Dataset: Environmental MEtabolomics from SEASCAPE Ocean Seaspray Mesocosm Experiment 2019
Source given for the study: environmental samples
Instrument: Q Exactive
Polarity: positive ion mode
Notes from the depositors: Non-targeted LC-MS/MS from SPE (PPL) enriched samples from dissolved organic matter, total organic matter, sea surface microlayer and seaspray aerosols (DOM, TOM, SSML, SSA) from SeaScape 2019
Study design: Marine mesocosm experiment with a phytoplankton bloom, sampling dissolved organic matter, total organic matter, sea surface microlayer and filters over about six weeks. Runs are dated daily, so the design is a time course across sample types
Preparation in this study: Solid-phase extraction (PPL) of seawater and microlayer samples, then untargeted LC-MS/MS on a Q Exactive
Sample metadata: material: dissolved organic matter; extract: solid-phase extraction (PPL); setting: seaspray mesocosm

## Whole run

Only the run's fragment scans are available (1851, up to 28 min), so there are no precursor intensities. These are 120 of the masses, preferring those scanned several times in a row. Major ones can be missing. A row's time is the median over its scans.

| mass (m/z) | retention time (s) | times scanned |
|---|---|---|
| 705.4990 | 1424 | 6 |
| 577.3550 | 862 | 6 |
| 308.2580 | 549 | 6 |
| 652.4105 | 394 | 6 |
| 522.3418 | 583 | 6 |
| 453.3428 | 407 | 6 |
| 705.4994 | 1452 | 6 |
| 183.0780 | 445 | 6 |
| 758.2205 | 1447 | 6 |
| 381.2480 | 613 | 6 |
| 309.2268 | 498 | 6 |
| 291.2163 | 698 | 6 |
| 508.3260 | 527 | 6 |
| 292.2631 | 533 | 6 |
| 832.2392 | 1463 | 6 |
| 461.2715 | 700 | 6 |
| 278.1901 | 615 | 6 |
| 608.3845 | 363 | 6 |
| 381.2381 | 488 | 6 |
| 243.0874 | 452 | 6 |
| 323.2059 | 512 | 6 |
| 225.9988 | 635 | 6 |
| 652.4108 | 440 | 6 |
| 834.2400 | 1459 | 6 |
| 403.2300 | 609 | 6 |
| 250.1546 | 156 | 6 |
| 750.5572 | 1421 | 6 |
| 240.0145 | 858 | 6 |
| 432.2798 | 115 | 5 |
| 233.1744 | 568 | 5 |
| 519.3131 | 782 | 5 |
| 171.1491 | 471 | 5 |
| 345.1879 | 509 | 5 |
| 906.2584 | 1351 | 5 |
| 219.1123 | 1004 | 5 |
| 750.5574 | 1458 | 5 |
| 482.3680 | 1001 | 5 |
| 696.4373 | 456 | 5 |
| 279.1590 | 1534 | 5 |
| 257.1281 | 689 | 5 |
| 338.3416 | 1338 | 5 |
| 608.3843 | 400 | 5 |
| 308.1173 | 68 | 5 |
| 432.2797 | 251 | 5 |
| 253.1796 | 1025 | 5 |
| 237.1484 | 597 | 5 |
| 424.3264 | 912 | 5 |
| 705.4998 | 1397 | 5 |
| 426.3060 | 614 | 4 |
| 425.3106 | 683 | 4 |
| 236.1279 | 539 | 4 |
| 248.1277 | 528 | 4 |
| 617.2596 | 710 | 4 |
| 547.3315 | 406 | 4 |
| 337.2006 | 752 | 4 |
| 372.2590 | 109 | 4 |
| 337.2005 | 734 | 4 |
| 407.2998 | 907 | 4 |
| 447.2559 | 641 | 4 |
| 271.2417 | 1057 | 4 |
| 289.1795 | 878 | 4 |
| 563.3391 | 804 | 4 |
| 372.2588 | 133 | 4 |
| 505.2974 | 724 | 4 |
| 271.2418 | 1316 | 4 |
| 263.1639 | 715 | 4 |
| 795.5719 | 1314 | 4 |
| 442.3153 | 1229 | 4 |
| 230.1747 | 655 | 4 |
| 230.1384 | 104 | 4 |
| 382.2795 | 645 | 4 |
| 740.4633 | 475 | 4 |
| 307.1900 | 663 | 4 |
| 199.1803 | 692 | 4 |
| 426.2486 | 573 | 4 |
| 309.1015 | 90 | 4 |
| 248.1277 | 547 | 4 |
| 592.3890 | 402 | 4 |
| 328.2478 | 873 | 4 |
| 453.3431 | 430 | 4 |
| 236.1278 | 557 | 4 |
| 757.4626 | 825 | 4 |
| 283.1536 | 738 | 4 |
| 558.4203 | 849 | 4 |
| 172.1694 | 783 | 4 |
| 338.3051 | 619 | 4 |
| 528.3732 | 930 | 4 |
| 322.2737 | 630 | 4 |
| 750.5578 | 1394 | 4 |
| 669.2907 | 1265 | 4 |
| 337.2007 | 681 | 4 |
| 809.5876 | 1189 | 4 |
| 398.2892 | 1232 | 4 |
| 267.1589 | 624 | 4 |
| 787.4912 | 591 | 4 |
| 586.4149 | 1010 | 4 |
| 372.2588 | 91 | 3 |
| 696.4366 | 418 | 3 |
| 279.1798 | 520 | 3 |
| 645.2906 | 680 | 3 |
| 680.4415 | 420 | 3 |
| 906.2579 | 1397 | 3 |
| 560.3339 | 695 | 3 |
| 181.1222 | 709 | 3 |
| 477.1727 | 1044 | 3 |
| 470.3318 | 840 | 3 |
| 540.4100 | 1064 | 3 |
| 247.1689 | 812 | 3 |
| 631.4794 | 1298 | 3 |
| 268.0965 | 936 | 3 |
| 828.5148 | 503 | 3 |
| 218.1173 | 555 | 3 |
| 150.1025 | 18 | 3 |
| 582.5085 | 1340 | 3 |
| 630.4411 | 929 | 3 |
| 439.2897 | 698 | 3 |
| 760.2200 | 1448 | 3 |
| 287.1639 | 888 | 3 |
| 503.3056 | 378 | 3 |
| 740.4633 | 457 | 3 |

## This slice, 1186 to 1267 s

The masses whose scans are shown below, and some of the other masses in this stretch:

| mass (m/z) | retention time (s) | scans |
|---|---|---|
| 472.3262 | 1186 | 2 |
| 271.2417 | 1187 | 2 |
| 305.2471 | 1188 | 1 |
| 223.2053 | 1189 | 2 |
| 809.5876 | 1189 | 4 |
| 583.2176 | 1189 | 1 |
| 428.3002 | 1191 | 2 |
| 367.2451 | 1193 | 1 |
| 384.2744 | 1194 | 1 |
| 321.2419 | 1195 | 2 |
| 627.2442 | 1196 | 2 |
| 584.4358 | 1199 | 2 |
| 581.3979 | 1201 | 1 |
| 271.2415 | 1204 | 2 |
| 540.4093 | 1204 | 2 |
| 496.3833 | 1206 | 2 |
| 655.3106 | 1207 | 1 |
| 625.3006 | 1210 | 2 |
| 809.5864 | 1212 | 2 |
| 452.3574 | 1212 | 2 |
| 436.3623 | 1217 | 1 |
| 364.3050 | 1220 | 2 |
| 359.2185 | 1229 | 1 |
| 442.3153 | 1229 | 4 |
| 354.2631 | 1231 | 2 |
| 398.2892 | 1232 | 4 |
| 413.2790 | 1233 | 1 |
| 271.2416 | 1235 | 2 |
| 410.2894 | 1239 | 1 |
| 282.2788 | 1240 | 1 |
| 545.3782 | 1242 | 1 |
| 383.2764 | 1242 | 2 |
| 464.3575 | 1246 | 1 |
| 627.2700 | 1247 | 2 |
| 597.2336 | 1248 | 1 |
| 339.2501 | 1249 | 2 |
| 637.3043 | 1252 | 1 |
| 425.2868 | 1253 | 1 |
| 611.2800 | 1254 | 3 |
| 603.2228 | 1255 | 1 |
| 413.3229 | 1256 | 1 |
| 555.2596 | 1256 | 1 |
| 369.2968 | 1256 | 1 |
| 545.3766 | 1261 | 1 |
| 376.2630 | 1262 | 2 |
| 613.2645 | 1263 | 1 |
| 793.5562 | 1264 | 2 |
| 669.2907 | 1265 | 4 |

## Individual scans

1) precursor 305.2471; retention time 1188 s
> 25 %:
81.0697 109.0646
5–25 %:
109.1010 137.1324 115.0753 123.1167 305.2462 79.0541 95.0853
The ion is C20H33O2+.
Fragment ions:
  79.0541: C6H7+
  81.0697: C6H9+
  95.0853: C7H11+
  109.0646: C7H9O+
  109.1010: C8H13+
  115.0753: C6H11O2+
  123.1167: C9H15+
  137.1324: C10H17+
  305.2462: C20H33O2+ precursor

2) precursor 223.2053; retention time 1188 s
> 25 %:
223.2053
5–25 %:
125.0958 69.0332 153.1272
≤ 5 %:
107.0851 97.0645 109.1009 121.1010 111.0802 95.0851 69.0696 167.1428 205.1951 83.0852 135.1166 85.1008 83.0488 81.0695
Likely formula C15H26O ([M+H]+, ion C15H27O+).
Fragment ions:
  69.0332: C4H5O+
  69.0696: C5H9+
  81.0695: C6H9+
  83.0488: C5H7O+
  83.0852: C6H11+
  85.1008: C6H13+
  95.0851: C7H11+
  97.0645: C6H9O+
  107.0851: C8H11+
  109.1009: C8H13+
  111.0802: C7H11O+
  121.1010: C9H13+
  125.0958: C8H13O+
  135.1166: C10H15+
  153.1272: C10H17O+
  167.1428: C11H19O+
  205.1951: C15H25+
  223.2053: C15H27O+ precursor
Possible structures for C15H26O [M+H]+ (probability):
  3-heptyl-5,5-dimethylcyclohex-2-en-1-one, CCCCCCCC1=CC(=O)CC(C)(C)C1, p=0.43
  none of these, p=0.57

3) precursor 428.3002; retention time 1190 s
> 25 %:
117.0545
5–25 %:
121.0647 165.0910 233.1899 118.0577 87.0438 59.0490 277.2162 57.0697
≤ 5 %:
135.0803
Likely formula C23H38O6 ([M+NH4]+, ion C23H42NO6+). Class: Benzene and substituted derivatives.
Fragment ions:
  57.0697: C4H9+
  59.0490: C3H7O+
  87.0438: C4H7O2+
  117.0545: C5H9O3+
  121.0647: C8H9O+
  135.0803: C9H11O+
  165.0910: C10H13O2+
  233.1899: C16H25O+
  277.2162: C18H29O2+
Possible structures for C23H38O6 [M+NH4]+ (probability):
  COC(=O)COCCOCCOCCOc1ccc(C(C)(C)CC(C)(C)C)cc1 (in silico), p=0.17
  none of these, p=0.83

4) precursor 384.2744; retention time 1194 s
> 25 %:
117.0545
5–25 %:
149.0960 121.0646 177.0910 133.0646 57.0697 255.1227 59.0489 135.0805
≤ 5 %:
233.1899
The ion is C21H38NO5+.
Fragment ions:
  57.0697: C4H9+
  59.0489: C3H7O+
  117.0545: C5H9O3+
  121.0646: C8H9O+
  133.0646: C9H9O+
  135.0805: C9H11O+
  149.0960: C10H13O+
  177.0910: C11H13O2+
  233.1899: C16H25O+
  255.1227: C13H19O5+

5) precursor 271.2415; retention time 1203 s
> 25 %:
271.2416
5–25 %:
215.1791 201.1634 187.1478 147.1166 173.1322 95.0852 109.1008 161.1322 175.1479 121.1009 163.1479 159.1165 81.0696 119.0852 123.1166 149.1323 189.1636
The ion is C20H31+.
Fragment ions:
  81.0696: C6H9+
  95.0852: C7H11+
  109.1008: C8H13+
  119.0852: C9H11+
  121.1009: C9H13+
  123.1166: C9H15+
  147.1166: C11H15+
  149.1323: C11H17+
  159.1165: C12H15+
  161.1322: C12H17+
  163.1479: C12H19+
  173.1322: C13H17+
  175.1479: C13H19+
  187.1478: C14H19+
  189.1636: C14H21+
  201.1634: C15H21+
  215.1791: C16H23+
  271.2416: C20H31+ precursor

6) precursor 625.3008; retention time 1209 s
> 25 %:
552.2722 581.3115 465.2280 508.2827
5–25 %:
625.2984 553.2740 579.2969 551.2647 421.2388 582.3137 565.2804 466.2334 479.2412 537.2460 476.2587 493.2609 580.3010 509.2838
Likely formula C36H40N4O6 ([M+H]+, ion C36H41N4O6+). Class: Tetrapyrroles and derivatives.
Fragment ions:
  421.2388: C28H29N4+
  476.2587: C33H34NO2+
  479.2412: C29H35O6+
  508.2827: C34H38NO3+
  551.2647: C33H35N4O4+
  565.2804: C34H37N4O4+
  579.2969: C35H39N4O4+
  581.3115: C35H41N4O4+
  625.2984: C36H41N4O6+ precursor
Possible structures for C36H40N4O6 [M+H]+ (probability):
  C=Cc1c(C)c2cc3nc(c(CC(=O)OC)c4nc(cc5[nH]c(cc1[nH]2)c(C)c5CC)C(C)=C4C(=O)O)C(CCC(=O)OC)C3C, p=0.22
  none of these, p=0.78

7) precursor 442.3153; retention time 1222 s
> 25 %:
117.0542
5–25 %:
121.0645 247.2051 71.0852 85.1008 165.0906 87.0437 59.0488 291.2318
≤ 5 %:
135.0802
Likely formula C24H40O6 ([M+NH4]+, ion C24H44NO6+). Class: Phenol ethers.
Fragment ions:
  59.0488: C3H7O+
  71.0852: C5H11+
  85.1008: C6H13+
  87.0437: C4H7O2+
  117.0542: C5H9O3+
  121.0645: C8H9O+
  135.0802: C9H11O+
  165.0906: C10H13O2+
  247.2051: C17H27O+
  291.2318: C19H31O2+
Possible structures for C24H40O6 [M+NH4]+ (probability):
  CCCCCCCCCc1ccc(OCCOCCOCCOCC(=O)OC)cc1, p=0.43
  CCCCCCC(C)(C)c1ccc(OCCOCCOCCOCC(=O)OC)cc1 (in silico), p=0.04
  none of these, p=0.53

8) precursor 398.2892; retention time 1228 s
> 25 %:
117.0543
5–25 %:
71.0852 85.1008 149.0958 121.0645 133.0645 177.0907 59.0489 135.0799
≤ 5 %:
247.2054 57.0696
The ion is C22H40NO5+.
Fragment ions:
  57.0696: C4H9+
  59.0489: C3H7O+
  71.0852: C5H11+
  85.1008: C6H13+
  117.0543: C5H9O3+
  121.0645: C8H9O+
  133.0645: C9H9O+
  135.0799: C9H11O+
  149.0958: C10H13O+
  177.0907: C11H13O2+
  247.2054: C17H27O+

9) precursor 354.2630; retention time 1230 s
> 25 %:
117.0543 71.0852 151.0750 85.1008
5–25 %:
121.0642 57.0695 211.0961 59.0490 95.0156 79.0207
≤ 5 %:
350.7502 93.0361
Likely formula C20H32O4 ([M+NH4]+, ion C20H36NO4+).
Fragment ions:
  57.0695: C4H9+
  59.0490: C3H7O+
  71.0852: C5H11+
  85.1008: C6H13+
  117.0543: C5H9O3+
  121.0642: C8H9O+
  151.0750: C9H11O2+
  211.0961: C11H15O4+

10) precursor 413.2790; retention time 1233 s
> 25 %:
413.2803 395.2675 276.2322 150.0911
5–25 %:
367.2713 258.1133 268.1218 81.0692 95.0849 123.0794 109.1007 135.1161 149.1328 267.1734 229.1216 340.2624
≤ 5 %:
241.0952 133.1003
Likely formula C25H36N2O3 ([M+H]+, ion C25H37N2O3+).
Fragment ions:
  81.0692: C6H9+
  95.0849: C7H11+
  109.1007: C8H13+
  123.0794: C8H11O+
  133.1003: C10H13+
  135.1161: C10H15+
  149.1328: C11H17+
  150.0911: C9H12NO+
  229.1216: C15H17O2+
  267.1734: C19H23O+
  276.2322: C18H30NO+
  340.2624: C23H34NO+
  395.2675: C25H35N2O2+
  413.2803: C25H37N2O3+ precursor

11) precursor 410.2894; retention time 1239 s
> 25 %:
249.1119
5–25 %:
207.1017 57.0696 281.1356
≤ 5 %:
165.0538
Ranked ion formulas (unconfirmed): C23H40NO5+, score 0.22. Fragments with one fitting formula: 57.0696 C4H9+.

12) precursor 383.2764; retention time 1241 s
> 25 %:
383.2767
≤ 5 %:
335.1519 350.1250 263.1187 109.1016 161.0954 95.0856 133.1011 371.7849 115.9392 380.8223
Ion formula probably C20H40NaO5+. This ion alone may not settle the call.

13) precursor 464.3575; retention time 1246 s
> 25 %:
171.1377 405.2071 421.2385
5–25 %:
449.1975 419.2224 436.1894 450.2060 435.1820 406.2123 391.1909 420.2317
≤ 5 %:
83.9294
Tentatively Tetraethylene glycol di(2-ethylhexanoate), CCCCC(CC)C(=O)OCCOCCOCCOCCOC(=O)C(CC)CCCC or a related isomer (C24H46O7, [M+NH4]+).

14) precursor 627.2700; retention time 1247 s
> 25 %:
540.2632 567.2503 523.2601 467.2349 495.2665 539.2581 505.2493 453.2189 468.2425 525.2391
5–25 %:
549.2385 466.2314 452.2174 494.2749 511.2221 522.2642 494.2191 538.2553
Losses from the precursor: C2H4O2 to 567.2503.

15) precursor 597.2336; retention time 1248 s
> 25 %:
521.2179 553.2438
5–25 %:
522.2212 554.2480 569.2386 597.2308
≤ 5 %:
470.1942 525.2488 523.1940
Likely formula C33H32N4O7 ([M+H]+, ion C33H33N4O7+).
Fragment ions:
  521.2179: C31H29N4O4+
  525.2488: C31H33N4O4+
  553.2438: C32H33N4O5+
  569.2386: C32H33N4O6+
  597.2308: C33H33N4O7+ precursor
Possible structures for C33H32N4O7 [M+H]+ (probability):
  CCC1(C)C(=O)c2cc3nc(cc4[nH]c(c5c6[nH]c(cc1n2)c(C)c6C(=O)OC5=O)C(CCC(=O)OC)C4C)C(C)=C3C=O, p=0.06
  CCC1(C)C(=O)c2cc3[nH]c4c(c5[nH]c(cc6nc(cc1n2)C(C=O)=C6C)C(C)C5CCC(=O)OC)C(=O)OC(=O)c4c3C, p=0.05
  none of these, p=0.89

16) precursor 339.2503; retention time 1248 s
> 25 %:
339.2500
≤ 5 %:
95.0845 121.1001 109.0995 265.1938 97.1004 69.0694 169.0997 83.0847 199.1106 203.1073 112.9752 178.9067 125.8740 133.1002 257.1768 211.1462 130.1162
Tentatively 9,10-Dihydroxystearic acid, CCCCCCCCC(O)C(O)CCCCCCCC(=O)O or a related isomer (C18H36O4, [M+Na]+).

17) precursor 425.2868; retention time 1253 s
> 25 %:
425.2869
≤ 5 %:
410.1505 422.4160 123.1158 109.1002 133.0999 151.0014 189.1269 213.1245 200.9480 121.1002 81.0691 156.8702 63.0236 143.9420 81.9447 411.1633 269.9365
Ion formula probably C22H42NaO6+.

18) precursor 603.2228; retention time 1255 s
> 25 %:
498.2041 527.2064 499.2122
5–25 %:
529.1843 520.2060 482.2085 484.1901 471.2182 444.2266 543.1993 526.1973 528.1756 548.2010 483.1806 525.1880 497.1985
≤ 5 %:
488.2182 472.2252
Ion formula probably C35H31N4O6+.
Fragment ions:
  471.2182: C31H27N4O+
  484.1901: C33H26NO3+
  526.1973: C30H28N3O6+
  527.2064: C33H27N4O3+
  529.1843: C32H25N4O4+
Possible structures for C35H30N4O6 [M+H]+ (probability):
  C=CC1=C(C)C2=NC1=CC1=C(C)C3=C(O)C(O)(C(=O)OC)C(=C4N=C(C=c5[nH]c(c(C=C)c5C)=C2)C(C)=C4C=CC(=O)O)C3=N1, p=0.46
  none of these, p=0.54

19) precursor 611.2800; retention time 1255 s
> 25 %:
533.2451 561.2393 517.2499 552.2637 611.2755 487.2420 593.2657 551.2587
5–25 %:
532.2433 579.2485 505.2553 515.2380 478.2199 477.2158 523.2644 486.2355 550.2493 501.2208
Ion formula probably C32H44NaO10+. The call may need more than this one scan. Some main peaks are unassigned, so the spectrum may be mixed.

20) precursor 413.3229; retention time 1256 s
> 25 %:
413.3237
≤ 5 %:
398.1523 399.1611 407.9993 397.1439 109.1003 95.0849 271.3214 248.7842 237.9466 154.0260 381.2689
The ion is C22H46NaO5+. This ion alone may not settle the call.

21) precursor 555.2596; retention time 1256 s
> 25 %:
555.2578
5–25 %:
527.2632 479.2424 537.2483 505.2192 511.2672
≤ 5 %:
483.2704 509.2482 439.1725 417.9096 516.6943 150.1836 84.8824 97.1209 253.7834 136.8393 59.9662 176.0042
Losses from the precursor: H2O to 537.2483, CO to 527.2632.

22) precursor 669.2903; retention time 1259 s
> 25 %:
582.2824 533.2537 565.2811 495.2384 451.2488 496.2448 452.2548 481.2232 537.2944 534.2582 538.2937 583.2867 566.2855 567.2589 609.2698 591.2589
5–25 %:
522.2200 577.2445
Ion formula probably C37H41N4O8+.
Fragment ions:
  481.2232: C29H29N4O3+
  538.2937: C35H40NO4+
  565.2811: C34H37N4O4+
  567.2589: C33H35N4O5+
  577.2445: C34H33N4O5+
  591.2589: C35H35N4O5+
  609.2698: C35H37N4O6+

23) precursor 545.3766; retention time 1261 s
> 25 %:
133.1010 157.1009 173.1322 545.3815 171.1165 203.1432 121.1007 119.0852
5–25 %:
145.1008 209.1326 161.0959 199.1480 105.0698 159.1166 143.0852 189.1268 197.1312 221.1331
Likely formula C40H48O ([M+H]+, ion C40H49O+). Class: Prenol lipids.
Fragment ions:
  105.0698: C8H9+
  119.0852: C9H11+
  121.1007: C9H13+
  133.1010: C10H13+
  143.0852: C11H11+
  145.1008: C11H13+
  157.1009: C12H13+
  159.1166: C12H15+
  161.0959: C11H13O+
  171.1165: C13H15+
  173.1322: C13H17+
  189.1268: C13H17O+
  199.1480: C15H19+
  203.1432: C14H19O+
  209.1326: C16H17+
  545.3815: C40H49O+ precursor

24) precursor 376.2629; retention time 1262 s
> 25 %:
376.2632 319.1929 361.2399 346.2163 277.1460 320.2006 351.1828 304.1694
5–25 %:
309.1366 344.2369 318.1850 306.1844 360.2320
The ion is C26H34NO+.
Fragment ions:
  277.1460: C19H19NO+•
  304.1694: C21H22NO+
  306.1844: C21H24NO+
  318.1850: C22H24NO+
  319.1929: C22H25NO+•
  320.2006: C22H26NO+
  344.2369: C25H30N+
  346.2163: C24H28NO+
  360.2320: C25H30NO+
  361.2399: C25H31NO+•
  376.2632: C26H34NO+ precursor

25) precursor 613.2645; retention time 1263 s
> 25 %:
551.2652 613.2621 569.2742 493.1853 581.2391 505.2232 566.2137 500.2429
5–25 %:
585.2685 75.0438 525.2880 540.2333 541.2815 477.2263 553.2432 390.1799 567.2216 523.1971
Likely formula C34H36N4O7 ([M+H]+, ion C34H37N4O7+). Class: Tetrapyrroles and derivatives.
Fragment ions:
  75.0438: C3H7O2+
  390.1799: C23H24N3O3+
  493.1853: C29H25N4O4+
  500.2429: C31H34NO5+
  523.1971: C30H27N4O5+
  541.2815: C32H37N4O4+
  551.2652: C33H35N4O4+
  553.2432: C32H33N4O5+
  566.2137: C32H30N4O6+•
  567.2216: C32H31N4O6+
  569.2742: C33H37N4O5+
  581.2391: C33H33N4O6+
  585.2685: C33H37N4O6+
  613.2621: C34H37N4O7+ precursor

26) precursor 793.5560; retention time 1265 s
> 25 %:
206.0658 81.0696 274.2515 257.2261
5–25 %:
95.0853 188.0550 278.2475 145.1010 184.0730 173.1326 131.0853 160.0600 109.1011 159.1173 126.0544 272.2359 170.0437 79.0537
Fragments with one fitting formula: 173.1326 C13H17+, 145.1010 C11H13+, 131.0853 C10H11+, 126.0544 C6H8NO2+, 109.1011 C8H13+, 95.0853 C7H11+, 81.0696 C6H9+, 79.0537 C6H7+.

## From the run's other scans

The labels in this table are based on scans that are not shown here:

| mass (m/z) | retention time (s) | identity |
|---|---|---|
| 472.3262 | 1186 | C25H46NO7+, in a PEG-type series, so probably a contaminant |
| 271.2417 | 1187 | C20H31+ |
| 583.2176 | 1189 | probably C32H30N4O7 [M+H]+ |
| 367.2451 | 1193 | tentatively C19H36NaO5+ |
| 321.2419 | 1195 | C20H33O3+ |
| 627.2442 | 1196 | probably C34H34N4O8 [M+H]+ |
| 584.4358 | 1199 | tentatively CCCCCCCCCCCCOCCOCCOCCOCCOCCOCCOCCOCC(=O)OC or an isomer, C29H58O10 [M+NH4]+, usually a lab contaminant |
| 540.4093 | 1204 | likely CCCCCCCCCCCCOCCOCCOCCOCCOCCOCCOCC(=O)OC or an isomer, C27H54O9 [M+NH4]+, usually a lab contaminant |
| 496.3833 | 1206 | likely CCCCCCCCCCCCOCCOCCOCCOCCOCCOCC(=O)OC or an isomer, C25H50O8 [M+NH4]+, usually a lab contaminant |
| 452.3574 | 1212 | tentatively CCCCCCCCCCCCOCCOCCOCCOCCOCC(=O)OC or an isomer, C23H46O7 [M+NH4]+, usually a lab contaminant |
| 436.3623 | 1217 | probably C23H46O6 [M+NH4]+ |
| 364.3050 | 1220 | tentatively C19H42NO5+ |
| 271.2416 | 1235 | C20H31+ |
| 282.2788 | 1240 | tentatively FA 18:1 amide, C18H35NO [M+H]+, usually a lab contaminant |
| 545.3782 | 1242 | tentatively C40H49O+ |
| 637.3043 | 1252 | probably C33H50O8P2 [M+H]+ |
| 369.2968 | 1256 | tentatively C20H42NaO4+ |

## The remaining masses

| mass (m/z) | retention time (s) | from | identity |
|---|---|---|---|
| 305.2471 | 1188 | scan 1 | C20H33O2+ |
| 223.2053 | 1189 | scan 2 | probably C15H26O [M+H]+ |
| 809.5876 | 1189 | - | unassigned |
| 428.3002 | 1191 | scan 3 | probably C23H38O6 [M+NH4]+, in a PEG-type series, so probably a contaminant |
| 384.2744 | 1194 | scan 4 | C21H38NO5+, in a PEG-type series, so probably a contaminant |
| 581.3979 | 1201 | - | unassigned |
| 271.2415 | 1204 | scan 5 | C20H31+ |
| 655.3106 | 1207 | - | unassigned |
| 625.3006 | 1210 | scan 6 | probably C36H40N4O6 [M+H]+ |
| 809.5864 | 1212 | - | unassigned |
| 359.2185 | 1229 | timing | probably [M+Na]+ of the molecule that gives 354.2631 (C20H32O4) |
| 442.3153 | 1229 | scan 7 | probably C24H40O6 [M+NH4]+ |
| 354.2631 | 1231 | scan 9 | probably C20H32O4 [M+NH4]+ |
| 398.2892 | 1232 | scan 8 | C22H40NO5+ |
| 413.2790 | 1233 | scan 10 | probably C25H36N2O3 [M+H]+ |
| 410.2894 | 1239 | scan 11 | unassigned |
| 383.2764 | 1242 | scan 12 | tentatively C20H40NaO5+ |
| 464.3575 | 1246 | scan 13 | tentatively Tetraethylene glycol di(2-ethylhexanoate) or an isomer, C24H46O7 [M+NH4]+, usually a lab contaminant |
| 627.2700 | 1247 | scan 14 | unassigned |
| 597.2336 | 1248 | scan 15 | probably C33H32N4O7 [M+H]+ |
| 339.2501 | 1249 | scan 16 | tentatively 9,10-Dihydroxystearic acid or an isomer, C18H36O4 [M+Na]+ |
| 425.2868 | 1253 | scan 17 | tentatively C22H42NaO6+ |
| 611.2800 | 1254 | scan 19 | tentatively C32H44NaO10+ (the spectrum may be mixed) |
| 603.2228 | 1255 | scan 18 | tentatively C35H31N4O6+ |
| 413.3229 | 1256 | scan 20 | probably C22H46NaO5+ |
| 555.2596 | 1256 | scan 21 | unassigned |
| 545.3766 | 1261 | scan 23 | probably C40H48O [M+H]+ |
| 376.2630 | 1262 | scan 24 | C26H34NO+ |
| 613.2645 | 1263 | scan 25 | probably C34H36N4O7 [M+H]+ |
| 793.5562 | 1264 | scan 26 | unassigned |
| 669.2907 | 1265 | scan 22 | tentatively C37H41N4O8+ |

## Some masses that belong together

- At 1231 s, 2 masses probably come from one molecule, C20H32O4: 354.2631 [M+NH4]+ and 359.2185 [M+Na]+.